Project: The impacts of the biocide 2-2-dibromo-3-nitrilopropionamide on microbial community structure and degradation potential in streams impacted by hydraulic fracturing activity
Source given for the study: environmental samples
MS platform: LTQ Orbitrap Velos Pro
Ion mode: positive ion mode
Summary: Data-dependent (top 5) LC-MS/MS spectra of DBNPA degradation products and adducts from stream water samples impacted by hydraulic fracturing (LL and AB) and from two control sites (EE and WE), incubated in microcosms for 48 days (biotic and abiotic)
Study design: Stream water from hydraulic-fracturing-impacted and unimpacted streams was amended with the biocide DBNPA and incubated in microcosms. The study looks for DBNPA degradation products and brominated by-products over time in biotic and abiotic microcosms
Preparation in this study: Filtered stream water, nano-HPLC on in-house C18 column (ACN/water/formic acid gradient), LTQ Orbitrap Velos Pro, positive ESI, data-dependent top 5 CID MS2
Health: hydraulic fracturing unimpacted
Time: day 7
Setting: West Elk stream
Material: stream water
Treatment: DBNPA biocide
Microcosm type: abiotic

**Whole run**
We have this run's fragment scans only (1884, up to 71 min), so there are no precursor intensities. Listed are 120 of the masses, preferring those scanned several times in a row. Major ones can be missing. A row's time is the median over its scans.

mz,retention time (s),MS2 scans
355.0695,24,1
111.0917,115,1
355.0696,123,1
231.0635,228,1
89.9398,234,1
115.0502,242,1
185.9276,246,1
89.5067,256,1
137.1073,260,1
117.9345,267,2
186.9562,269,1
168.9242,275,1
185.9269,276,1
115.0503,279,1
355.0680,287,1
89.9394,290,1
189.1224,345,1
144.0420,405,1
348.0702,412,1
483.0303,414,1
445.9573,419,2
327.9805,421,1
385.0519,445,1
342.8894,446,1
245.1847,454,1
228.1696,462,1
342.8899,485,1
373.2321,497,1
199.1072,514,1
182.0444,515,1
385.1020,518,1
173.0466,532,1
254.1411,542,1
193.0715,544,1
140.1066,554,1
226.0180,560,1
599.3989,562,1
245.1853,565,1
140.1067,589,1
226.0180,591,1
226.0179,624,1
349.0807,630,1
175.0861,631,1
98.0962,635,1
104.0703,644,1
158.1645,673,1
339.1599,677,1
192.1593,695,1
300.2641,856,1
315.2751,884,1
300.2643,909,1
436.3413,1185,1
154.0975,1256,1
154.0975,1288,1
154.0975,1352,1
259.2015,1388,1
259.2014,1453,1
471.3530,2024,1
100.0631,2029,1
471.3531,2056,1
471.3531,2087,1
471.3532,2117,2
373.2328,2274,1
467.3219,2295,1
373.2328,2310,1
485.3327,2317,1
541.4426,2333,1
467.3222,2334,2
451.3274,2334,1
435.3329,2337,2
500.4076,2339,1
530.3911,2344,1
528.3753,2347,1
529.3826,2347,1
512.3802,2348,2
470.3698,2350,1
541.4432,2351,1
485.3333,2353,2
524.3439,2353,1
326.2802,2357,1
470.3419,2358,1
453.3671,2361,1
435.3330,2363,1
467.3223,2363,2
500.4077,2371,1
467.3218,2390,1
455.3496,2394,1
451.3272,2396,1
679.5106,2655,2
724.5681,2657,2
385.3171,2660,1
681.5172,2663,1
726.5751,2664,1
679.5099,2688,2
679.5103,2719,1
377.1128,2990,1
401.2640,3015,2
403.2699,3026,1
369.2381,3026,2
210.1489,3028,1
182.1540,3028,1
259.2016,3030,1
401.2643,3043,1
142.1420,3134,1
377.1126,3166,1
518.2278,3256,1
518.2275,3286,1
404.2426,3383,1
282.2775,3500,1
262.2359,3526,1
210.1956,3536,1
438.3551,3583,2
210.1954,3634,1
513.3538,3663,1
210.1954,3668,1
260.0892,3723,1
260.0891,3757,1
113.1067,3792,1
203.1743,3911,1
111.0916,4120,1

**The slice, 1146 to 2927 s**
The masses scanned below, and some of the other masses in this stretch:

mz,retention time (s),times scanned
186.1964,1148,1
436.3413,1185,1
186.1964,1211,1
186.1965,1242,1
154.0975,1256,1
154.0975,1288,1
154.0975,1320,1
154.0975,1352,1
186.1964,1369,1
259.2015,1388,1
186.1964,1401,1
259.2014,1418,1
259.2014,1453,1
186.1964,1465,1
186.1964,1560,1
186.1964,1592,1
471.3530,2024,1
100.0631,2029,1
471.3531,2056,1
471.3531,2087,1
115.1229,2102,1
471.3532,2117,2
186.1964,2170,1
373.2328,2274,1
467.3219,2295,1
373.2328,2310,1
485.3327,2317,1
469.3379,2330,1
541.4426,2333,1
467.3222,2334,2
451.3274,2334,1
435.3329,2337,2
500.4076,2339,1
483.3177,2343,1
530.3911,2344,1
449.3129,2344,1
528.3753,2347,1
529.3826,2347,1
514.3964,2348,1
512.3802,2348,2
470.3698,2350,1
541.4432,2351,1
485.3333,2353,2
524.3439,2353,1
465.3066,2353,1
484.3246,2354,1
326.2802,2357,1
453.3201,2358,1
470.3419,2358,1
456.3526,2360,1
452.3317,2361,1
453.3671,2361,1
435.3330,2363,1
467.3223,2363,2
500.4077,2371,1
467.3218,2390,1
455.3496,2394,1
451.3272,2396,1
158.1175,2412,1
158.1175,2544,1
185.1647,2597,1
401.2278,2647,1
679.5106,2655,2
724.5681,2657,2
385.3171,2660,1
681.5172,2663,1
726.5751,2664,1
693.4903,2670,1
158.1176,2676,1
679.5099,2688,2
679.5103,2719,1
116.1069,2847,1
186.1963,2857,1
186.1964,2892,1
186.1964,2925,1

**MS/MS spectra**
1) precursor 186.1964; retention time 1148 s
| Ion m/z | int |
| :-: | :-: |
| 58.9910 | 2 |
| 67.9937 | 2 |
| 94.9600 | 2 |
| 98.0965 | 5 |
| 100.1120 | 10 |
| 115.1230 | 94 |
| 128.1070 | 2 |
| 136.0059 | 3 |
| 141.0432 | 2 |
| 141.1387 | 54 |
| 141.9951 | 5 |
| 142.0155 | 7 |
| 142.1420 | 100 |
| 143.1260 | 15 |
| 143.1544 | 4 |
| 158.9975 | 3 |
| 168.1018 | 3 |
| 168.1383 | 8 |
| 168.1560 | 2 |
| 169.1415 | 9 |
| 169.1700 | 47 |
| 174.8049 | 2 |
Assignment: Likely formula C10H23N3 ([M+H]+, ion C10H24N3+).
Assigned peaks:
98.0965: C6H12N+
100.1120: C6H14N+
115.1230: C6H15N2+
141.1387: C8H17N2+
169.1700: C10H21N2+

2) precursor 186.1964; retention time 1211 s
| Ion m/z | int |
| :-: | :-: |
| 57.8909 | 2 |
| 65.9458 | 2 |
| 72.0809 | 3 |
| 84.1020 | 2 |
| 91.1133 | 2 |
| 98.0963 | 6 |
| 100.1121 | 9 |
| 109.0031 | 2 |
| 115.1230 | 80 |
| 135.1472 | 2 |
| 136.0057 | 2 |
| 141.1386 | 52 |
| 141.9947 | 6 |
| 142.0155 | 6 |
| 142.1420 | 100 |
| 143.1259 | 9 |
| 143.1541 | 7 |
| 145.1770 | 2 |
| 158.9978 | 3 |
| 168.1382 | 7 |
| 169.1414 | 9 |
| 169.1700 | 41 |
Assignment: Likely formula C10H23N3 ([M+H]+, ion C10H24N3+).
Assigned peaks:
98.0963: C6H12N+
100.1121: C6H14N+
115.1230: C6H15N2+
141.1386: C8H17N2+
143.1541: C8H19N2+
169.1700: C10H21N2+

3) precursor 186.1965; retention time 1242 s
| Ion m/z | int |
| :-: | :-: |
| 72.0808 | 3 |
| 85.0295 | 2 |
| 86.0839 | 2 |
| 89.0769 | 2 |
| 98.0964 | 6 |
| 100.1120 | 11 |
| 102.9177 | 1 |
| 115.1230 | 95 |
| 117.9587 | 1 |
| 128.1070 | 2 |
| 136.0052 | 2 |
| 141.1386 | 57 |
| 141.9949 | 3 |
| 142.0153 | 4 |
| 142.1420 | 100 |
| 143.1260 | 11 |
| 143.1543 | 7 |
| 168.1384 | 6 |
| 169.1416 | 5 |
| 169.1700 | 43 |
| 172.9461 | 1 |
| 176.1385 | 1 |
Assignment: Likely formula C10H23N3 ([M+H]+, ion C10H24N3+).
Assigned peaks:
98.0964: C6H12N+
100.1120: C6H14N+
115.1230: C6H15N2+
141.1386: C8H17N2+
143.1543: C8H19N2+
169.1700: C10H21N2+

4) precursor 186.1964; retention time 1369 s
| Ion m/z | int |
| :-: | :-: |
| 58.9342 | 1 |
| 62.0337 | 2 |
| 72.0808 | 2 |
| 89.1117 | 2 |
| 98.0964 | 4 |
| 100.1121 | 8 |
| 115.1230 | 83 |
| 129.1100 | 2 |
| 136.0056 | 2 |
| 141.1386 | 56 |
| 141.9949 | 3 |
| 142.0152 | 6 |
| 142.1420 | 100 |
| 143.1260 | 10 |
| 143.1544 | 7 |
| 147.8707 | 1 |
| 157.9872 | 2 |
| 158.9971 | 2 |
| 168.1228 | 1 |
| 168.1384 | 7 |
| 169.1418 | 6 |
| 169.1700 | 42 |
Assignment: Likely formula C10H23N3 ([M+H]+, ion C10H24N3+).
Assigned peaks:
98.0964: C6H12N+
100.1121: C6H14N+
115.1230: C6H15N2+
141.1386: C8H17N2+
143.1544: C8H19N2+
169.1700: C10H21N2+

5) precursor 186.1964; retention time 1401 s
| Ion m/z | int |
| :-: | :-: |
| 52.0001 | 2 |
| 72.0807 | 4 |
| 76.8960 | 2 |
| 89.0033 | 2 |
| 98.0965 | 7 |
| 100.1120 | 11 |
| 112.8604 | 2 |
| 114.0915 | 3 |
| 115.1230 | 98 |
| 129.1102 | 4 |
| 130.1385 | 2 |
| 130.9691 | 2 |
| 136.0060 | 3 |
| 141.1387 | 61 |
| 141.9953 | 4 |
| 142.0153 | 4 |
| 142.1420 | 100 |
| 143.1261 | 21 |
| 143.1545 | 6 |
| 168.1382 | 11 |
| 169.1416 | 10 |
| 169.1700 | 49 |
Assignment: Likely formula C10H23N3 ([M+H]+, ion C10H24N3+).
Assigned peaks:
72.0807: C4H10N+
98.0965: C6H12N+
100.1120: C6H14N+
115.1230: C6H15N2+
141.1387: C8H17N2+
143.1545: C8H19N2+
169.1700: C10H21N2+

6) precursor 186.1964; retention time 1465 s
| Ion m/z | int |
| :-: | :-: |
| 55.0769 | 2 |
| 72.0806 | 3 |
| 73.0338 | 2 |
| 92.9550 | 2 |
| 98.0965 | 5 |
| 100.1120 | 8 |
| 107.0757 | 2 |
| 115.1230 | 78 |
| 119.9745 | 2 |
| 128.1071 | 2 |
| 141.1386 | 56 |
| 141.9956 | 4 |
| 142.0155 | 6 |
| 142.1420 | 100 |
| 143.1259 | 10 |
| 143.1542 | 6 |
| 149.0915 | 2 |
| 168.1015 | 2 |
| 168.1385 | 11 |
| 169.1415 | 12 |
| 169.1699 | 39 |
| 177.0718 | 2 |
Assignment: Likely formula C10H23N3 ([M+H]+, ion C10H24N3+).
Assigned peaks:
98.0965: C6H12N+
100.1120: C6H14N+
115.1230: C6H15N2+
141.1386: C8H17N2+
143.1542: C8H19N2+
169.1699: C10H21N2+

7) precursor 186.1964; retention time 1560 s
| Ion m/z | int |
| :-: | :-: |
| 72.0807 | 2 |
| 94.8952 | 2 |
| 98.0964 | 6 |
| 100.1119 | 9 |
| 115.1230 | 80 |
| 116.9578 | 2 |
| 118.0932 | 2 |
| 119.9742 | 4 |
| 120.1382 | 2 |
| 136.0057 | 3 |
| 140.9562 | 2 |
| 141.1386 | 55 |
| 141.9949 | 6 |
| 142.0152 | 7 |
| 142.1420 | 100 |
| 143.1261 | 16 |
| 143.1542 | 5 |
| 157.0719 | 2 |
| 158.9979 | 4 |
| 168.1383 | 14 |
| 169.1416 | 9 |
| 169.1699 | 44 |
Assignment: Likely formula C10H23N3 ([M+H]+, ion C10H24N3+).
Assigned peaks:
98.0964: C6H12N+
100.1119: C6H14N+
115.1230: C6H15N2+
141.1386: C8H17N2+
143.1542: C8H19N2+
169.1699: C10H21N2+

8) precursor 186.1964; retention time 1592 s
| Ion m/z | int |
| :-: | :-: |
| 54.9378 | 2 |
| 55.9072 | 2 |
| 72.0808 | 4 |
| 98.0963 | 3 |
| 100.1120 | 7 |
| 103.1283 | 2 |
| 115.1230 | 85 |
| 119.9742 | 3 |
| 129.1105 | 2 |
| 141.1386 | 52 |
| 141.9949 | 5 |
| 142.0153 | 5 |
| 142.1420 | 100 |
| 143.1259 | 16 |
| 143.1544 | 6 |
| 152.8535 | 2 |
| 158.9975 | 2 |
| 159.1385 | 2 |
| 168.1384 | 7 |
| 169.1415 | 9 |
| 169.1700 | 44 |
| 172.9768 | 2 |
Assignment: Likely formula C10H23N3 ([M+H]+, ion C10H24N3+).
Assigned peaks:
72.0808: C4H10N+
100.1120: C6H14N+
115.1230: C6H15N2+
141.1386: C8H17N2+
143.1544: C8H19N2+
169.1700: C10H21N2+

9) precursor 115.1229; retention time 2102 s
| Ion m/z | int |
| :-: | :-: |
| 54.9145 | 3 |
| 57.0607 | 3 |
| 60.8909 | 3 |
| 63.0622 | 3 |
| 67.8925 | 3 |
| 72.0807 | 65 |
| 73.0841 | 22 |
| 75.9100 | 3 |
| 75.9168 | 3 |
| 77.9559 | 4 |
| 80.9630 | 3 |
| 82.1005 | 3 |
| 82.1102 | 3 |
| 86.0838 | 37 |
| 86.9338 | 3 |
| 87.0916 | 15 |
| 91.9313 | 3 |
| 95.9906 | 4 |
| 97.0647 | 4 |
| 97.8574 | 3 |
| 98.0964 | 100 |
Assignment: Ion formula probably C6H15N2+. Possibly formed in the source.
Assigned peaks:
72.0807: C4H10N+
87.0916: C4H11N2+
98.0964: C6H12N+

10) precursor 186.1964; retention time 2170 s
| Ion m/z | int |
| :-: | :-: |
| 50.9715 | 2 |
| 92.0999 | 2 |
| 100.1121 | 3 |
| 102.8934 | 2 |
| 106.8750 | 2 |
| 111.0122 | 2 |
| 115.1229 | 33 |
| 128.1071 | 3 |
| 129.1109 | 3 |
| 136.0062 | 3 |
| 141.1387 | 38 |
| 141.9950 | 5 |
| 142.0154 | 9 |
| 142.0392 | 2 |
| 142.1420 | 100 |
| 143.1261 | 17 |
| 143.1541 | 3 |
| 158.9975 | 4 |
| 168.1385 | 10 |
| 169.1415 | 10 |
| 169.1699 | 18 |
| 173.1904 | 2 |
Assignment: Composition C10H24N3+; not identified further. Another ion of the same compound would help confirm this. Much of the strong signal is not assigned to this ion.

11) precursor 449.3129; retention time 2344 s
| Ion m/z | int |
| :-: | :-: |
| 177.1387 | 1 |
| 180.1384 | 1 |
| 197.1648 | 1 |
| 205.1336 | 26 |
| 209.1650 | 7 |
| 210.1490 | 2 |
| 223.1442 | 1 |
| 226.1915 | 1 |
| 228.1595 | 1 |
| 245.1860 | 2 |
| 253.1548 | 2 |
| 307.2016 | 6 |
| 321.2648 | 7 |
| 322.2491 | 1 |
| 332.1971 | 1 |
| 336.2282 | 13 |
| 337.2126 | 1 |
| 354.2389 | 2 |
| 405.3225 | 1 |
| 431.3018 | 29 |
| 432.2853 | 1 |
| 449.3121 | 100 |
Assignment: Ion formula probably C24H41N4O4+.
Assigned peaks:
177.1387: C11H17N2+
180.1384: C11H18NO+
205.1336: C12H17N2O+
209.1650: C12H21N2O+
210.1490: C12H20NO2+
228.1595: C12H22NO3+
245.1860: C12H25N2O3+
253.1548: C13H21N2O3+
307.2016: C17H27N2O3+
321.2648: C18H33N4O+
332.1971: C18H26N3O3+
336.2282: C18H30N3O3+
354.2389: C18H32N3O4+
431.3018: C24H39N4O3+
449.3121: C24H41N4O4+ precursor

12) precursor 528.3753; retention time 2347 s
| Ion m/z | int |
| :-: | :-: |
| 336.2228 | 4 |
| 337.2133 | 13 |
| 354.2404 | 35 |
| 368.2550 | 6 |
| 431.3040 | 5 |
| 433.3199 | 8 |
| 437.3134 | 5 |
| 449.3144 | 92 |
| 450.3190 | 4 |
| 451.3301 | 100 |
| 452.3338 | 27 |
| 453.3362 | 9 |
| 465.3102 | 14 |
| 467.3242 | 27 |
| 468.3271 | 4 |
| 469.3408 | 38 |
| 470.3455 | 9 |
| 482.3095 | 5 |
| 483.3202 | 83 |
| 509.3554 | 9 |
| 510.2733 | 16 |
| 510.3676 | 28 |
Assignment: Neutral losses: H2O to 510.3676, C2H7N to 483.3202.

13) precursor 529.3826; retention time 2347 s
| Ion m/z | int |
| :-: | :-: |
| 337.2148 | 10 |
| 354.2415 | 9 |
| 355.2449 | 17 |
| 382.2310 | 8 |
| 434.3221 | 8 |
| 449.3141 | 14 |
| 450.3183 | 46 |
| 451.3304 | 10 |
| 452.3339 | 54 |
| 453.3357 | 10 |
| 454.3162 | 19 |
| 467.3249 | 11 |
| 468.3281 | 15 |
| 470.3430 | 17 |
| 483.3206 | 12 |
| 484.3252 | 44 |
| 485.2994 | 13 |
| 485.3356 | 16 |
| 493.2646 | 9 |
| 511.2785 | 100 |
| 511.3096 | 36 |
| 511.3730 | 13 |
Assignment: Neutral losses: H2O to 511.3730, C2H7N to 484.3252.

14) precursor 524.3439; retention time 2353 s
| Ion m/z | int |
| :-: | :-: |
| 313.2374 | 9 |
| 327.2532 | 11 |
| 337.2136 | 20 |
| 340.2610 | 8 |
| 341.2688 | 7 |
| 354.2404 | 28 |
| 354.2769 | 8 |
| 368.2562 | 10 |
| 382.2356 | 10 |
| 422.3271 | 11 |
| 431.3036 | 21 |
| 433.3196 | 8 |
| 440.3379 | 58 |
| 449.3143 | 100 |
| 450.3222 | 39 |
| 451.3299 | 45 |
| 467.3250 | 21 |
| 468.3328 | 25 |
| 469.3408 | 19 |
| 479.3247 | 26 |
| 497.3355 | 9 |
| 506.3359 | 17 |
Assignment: Neutral losses: H2O to 506.3359, CH3NO to 479.3247, C2H5NO2 to 449.3143.

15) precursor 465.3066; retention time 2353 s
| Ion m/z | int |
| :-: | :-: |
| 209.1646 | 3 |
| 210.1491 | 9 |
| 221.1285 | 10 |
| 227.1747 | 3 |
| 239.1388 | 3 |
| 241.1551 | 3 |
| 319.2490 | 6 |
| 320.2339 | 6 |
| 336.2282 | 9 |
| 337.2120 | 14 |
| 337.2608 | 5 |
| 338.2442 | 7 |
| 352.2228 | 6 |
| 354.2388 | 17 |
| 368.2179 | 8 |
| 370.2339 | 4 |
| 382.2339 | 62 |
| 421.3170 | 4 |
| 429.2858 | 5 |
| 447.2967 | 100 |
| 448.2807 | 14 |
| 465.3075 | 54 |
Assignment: Likely formula C24H40N4O5 ([M+H]+, ion C24H41N4O5+).
Assigned peaks:
210.1491: C12H20NO2+
221.1285: C12H17N2O2+
319.2490: C18H31N4O+
320.2339: C18H30N3O2+
336.2282: C18H30N3O3+
337.2120: C18H29N2O4+
337.2608: C18H33N4O2+
338.2442: C18H32N3O3+
352.2228: C18H30N3O4+
354.2388: C18H32N3O4+
368.2179: C18H30N3O5+
382.2339: C19H32N3O5+
421.3170: C23H41N4O3+
429.2858: C24H37N4O3+
447.2967: C24H39N4O4+
448.2807: C24H38N3O5+
465.3075: C24H41N4O5+ precursor

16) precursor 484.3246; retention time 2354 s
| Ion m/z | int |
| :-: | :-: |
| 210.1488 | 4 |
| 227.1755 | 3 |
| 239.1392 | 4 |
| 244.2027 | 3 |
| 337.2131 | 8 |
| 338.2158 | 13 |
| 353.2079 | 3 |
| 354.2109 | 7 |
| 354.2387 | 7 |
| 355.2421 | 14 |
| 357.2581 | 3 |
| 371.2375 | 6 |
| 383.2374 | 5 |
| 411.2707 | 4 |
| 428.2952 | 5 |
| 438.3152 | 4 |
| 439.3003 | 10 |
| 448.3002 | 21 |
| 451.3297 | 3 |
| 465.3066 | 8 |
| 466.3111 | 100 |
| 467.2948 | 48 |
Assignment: Ranked ion formulas (unconfirmed): C21H46N3O9+, score 0.18.

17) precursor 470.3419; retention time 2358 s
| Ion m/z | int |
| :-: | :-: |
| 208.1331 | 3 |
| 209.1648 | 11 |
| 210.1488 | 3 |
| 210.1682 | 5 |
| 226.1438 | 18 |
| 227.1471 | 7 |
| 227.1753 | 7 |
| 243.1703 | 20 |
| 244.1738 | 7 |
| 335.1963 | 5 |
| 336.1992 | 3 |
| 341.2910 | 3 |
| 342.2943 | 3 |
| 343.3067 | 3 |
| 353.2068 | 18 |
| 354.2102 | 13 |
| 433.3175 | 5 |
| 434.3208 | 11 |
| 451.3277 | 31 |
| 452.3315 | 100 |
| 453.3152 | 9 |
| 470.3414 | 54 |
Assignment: Composition C24H45N4O5+; not identified further. The selected precursor is its M+1 isotope peak.

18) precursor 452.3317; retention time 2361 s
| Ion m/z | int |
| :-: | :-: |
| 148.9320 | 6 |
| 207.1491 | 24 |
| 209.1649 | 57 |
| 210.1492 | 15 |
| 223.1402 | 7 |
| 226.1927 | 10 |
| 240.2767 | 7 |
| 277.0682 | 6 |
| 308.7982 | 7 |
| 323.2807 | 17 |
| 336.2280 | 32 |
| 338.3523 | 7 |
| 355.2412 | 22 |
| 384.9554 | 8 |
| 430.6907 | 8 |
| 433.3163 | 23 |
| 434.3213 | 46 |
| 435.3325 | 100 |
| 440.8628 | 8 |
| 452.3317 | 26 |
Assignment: Ion formula probably C24H43N4O4+. The selected precursor is its M+1 isotope peak.

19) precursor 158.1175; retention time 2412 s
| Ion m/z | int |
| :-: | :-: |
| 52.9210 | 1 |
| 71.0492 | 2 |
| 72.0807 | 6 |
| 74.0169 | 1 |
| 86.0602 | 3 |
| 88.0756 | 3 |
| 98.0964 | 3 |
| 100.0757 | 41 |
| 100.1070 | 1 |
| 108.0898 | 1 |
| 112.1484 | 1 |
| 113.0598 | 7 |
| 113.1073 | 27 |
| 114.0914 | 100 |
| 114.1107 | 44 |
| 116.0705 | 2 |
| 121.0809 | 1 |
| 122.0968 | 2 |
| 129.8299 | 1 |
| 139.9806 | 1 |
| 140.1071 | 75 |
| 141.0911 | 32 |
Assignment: Likely formula C8H15NO2 ([M+H]+, ion C8H16NO2+).
Assigned peaks:
72.0807: C4H10N+
100.0757: C5H10NO+
113.0598: C6H9O2+
114.0914: C6H12NO+
140.1071: C8H14NO+
141.0911: C8H13O2+

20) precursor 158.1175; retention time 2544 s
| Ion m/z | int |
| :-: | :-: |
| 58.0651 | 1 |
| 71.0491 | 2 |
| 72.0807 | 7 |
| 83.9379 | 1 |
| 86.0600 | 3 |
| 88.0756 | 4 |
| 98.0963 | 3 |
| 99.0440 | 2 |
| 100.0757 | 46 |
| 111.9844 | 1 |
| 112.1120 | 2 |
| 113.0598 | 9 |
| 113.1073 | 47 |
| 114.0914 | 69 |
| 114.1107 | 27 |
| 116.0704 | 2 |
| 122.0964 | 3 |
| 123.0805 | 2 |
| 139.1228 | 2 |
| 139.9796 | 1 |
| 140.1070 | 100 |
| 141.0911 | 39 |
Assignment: Likely formula C8H15NO2 ([M+H]+, ion C8H16NO2+).
Assigned peaks:
72.0807: C4H10N+
100.0757: C5H10NO+
113.0598: C6H9O2+
114.0914: C6H12NO+
140.1070: C8H14NO+
141.0911: C8H13O2+

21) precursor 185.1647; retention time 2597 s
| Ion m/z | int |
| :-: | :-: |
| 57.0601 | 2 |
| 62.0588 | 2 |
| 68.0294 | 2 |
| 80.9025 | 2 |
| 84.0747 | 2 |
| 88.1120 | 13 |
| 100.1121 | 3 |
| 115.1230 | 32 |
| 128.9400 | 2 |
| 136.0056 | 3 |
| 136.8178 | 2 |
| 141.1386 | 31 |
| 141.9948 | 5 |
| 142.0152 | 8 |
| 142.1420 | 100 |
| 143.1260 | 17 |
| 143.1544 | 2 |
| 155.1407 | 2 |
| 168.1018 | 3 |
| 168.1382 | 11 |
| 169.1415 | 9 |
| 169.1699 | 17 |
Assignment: Composition C10H21N2O+; not identified further. Much of the strong signal is not assigned to this ion.

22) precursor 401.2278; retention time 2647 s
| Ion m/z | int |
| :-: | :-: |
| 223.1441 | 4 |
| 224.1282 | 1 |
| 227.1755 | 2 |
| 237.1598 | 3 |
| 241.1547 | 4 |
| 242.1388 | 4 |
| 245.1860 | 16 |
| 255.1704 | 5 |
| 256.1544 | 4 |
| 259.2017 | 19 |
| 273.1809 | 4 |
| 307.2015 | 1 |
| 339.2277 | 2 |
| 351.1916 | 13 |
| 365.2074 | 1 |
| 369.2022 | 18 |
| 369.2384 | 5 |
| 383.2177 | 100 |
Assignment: Likely formula C19H32N2O7 ([M+H]+, ion C19H33N2O7+).
Assigned peaks:
241.1547: C12H21N2O3+
245.1860: C12H25N2O3+
255.1704: C13H23N2O3+
256.1544: C13H22NO4+
259.2017: C13H27N2O3+
351.1916: C18H27N2O5+
369.2022: C18H29N2O6+
383.2177: C19H31N2O6+

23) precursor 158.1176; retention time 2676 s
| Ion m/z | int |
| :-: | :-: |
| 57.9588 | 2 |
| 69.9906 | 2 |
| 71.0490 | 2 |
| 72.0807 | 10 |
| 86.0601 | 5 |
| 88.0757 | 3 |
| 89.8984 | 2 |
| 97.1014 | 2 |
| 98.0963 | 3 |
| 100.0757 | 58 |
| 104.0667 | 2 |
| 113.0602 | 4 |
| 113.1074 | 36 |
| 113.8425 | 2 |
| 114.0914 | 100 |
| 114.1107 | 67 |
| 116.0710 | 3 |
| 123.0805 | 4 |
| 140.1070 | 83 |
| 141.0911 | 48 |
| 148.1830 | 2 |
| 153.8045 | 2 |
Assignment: Likely formula C8H15NO2 ([M+H]+, ion C8H16NO2+).
Assigned peaks:
72.0807: C4H10N+
86.0601: C4H8NO+
100.0757: C5H10NO+
114.0914: C6H12NO+
123.0805: C8H11O+
140.1070: C8H14NO+
141.0911: C8H13O2+

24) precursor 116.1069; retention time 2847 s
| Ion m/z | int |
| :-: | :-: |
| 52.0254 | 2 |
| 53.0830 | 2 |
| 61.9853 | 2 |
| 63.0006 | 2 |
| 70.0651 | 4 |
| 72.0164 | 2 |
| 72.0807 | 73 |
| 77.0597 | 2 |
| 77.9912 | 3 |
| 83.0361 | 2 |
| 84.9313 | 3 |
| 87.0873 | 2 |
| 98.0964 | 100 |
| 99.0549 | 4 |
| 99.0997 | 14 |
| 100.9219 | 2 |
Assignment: Ion formula probably C6H14NO+. Possibly formed in the source.
Assigned peaks:
70.0651: C4H8N+
72.0807: C4H10N+
98.0964: C6H12N+

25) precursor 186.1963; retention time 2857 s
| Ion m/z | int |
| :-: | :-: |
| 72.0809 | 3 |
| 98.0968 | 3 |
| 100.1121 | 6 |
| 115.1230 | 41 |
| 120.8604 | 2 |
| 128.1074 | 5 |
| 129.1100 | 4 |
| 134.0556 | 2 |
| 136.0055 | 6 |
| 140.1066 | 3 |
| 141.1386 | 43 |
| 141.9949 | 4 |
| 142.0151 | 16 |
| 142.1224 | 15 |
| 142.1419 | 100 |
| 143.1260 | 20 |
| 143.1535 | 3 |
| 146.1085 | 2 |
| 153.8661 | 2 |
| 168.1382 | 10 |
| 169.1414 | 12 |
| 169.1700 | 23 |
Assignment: Likely formula C10H23N3 ([M+H]+, ion C10H24N3+). Much of the strong signal is not assigned to this ion.

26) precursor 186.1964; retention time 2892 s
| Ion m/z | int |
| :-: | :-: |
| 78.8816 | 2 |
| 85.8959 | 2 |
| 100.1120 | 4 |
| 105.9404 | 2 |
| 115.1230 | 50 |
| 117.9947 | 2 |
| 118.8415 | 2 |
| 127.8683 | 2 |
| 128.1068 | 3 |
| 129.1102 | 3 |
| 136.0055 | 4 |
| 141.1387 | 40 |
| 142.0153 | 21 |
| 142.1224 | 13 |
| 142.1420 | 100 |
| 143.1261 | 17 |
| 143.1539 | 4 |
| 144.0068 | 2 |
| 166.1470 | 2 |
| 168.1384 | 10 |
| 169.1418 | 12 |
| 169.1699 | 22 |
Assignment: Composition C10H24N3+; not identified further. Another ion of the same compound would help confirm this. Much of the strong signal is not assigned to this ion.

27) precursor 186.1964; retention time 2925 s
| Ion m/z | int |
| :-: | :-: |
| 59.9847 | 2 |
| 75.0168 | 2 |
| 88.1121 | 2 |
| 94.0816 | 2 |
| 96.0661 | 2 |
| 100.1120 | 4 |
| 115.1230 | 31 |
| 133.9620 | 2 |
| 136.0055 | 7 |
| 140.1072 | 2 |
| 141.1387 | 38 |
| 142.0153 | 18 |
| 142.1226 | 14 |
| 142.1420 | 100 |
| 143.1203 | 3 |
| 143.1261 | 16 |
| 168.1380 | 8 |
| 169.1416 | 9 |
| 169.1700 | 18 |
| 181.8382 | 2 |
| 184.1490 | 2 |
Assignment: Ion formula probably C10H24N3+. Another ion of the same compound would help confirm this. Much of the strong signal is not assigned to this ion.

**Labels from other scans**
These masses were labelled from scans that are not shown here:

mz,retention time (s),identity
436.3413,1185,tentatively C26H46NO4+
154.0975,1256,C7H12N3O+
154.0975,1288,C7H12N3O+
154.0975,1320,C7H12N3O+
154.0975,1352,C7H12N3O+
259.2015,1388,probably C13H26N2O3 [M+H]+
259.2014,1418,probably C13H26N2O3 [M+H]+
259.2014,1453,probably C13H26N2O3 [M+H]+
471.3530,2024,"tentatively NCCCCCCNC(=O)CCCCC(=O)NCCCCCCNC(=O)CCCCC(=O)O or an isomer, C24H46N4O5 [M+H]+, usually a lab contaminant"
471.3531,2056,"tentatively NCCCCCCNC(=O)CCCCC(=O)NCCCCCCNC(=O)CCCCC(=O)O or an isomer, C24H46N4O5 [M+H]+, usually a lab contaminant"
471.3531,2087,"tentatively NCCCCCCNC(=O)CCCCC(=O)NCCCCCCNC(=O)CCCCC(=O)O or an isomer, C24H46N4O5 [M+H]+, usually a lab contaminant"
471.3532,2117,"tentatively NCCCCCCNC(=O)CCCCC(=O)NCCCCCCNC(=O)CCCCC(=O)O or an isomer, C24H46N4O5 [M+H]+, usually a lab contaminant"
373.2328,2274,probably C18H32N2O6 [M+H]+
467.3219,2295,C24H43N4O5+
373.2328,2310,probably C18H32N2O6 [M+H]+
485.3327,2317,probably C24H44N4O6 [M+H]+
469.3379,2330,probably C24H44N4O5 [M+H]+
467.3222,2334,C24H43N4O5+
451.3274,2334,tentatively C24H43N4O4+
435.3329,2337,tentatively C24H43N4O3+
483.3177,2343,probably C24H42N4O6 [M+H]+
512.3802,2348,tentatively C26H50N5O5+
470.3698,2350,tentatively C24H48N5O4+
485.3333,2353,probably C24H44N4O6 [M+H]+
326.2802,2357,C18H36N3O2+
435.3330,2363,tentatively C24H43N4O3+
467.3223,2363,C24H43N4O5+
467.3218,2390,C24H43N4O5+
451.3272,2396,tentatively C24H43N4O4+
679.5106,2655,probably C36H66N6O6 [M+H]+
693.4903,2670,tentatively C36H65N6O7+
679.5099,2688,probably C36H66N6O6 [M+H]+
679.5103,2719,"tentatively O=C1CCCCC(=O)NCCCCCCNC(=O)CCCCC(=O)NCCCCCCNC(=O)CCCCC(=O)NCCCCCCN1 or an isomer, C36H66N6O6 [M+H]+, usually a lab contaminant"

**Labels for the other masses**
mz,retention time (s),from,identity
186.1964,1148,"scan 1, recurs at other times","probably C10H23N3 [M+H]+ (perhaps background, or a peak's tail)"
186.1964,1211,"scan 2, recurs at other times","probably C10H23N3 [M+H]+ (perhaps background, or a peak's tail)"
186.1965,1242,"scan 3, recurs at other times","probably C10H23N3 [M+H]+ (perhaps background, or a peak's tail)"
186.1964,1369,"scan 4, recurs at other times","probably C10H23N3 [M+H]+ (perhaps background, or a peak's tail)"
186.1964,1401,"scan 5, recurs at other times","probably C10H23N3 [M+H]+ (perhaps background, or a peak's tail)"
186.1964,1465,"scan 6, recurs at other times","probably C10H23N3 [M+H]+ (perhaps background, or a peak's tail)"
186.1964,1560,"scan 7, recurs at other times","probably C10H23N3 [M+H]+ (perhaps background, or a peak's tail)"
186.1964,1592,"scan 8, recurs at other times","probably C10H23N3 [M+H]+ (perhaps background, or a peak's tail)"
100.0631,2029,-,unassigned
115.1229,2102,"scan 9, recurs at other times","tentatively C6H15N2+ (perhaps background, or a peak's tail)"
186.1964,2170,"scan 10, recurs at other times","probably C10H24N3+ (the spectrum may be mixed) (perhaps background, or a peak's tail)"
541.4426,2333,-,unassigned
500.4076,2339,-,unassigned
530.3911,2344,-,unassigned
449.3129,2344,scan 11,tentatively C24H41N4O4+
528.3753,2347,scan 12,unassigned
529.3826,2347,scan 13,unassigned
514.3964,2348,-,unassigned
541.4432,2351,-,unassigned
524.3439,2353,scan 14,unassigned
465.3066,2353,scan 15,probably C24H40N4O5 [M+H]+
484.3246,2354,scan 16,unassigned
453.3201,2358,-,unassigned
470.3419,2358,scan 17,perhaps an isotope peak of C24H45N4O5+
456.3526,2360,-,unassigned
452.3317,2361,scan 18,perhaps an isotope peak of C24H43N4O4+
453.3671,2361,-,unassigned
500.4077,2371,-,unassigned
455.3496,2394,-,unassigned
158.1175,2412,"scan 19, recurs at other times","probably C8H15NO2 [M+H]+ (perhaps background, or a peak's tail)"
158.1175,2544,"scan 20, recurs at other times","probably C8H15NO2 [M+H]+ (perhaps background, or a peak's tail)"
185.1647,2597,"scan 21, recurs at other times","probably C10H21N2O+ (the spectrum may be mixed) (perhaps background, or a peak's tail)"
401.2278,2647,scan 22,probably C19H32N2O7 [M+H]+
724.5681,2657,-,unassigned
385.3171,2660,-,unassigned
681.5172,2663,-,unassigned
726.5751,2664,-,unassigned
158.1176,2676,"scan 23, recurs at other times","probably C8H15NO2 [M+H]+ (perhaps background, or a peak's tail)"
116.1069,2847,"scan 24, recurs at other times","tentatively C6H14NO+ (perhaps background, or a peak's tail)"
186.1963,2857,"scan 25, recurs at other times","probably C10H23N3 [M+H]+ (the spectrum may be mixed) (perhaps background, or a peak's tail)"
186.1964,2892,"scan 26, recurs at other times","probably C10H24N3+ (the spectrum may be mixed) (perhaps background, or a peak's tail)"
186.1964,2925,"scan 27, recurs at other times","tentatively C10H24N3+ (the spectrum may be mixed) (perhaps background, or a peak's tail)"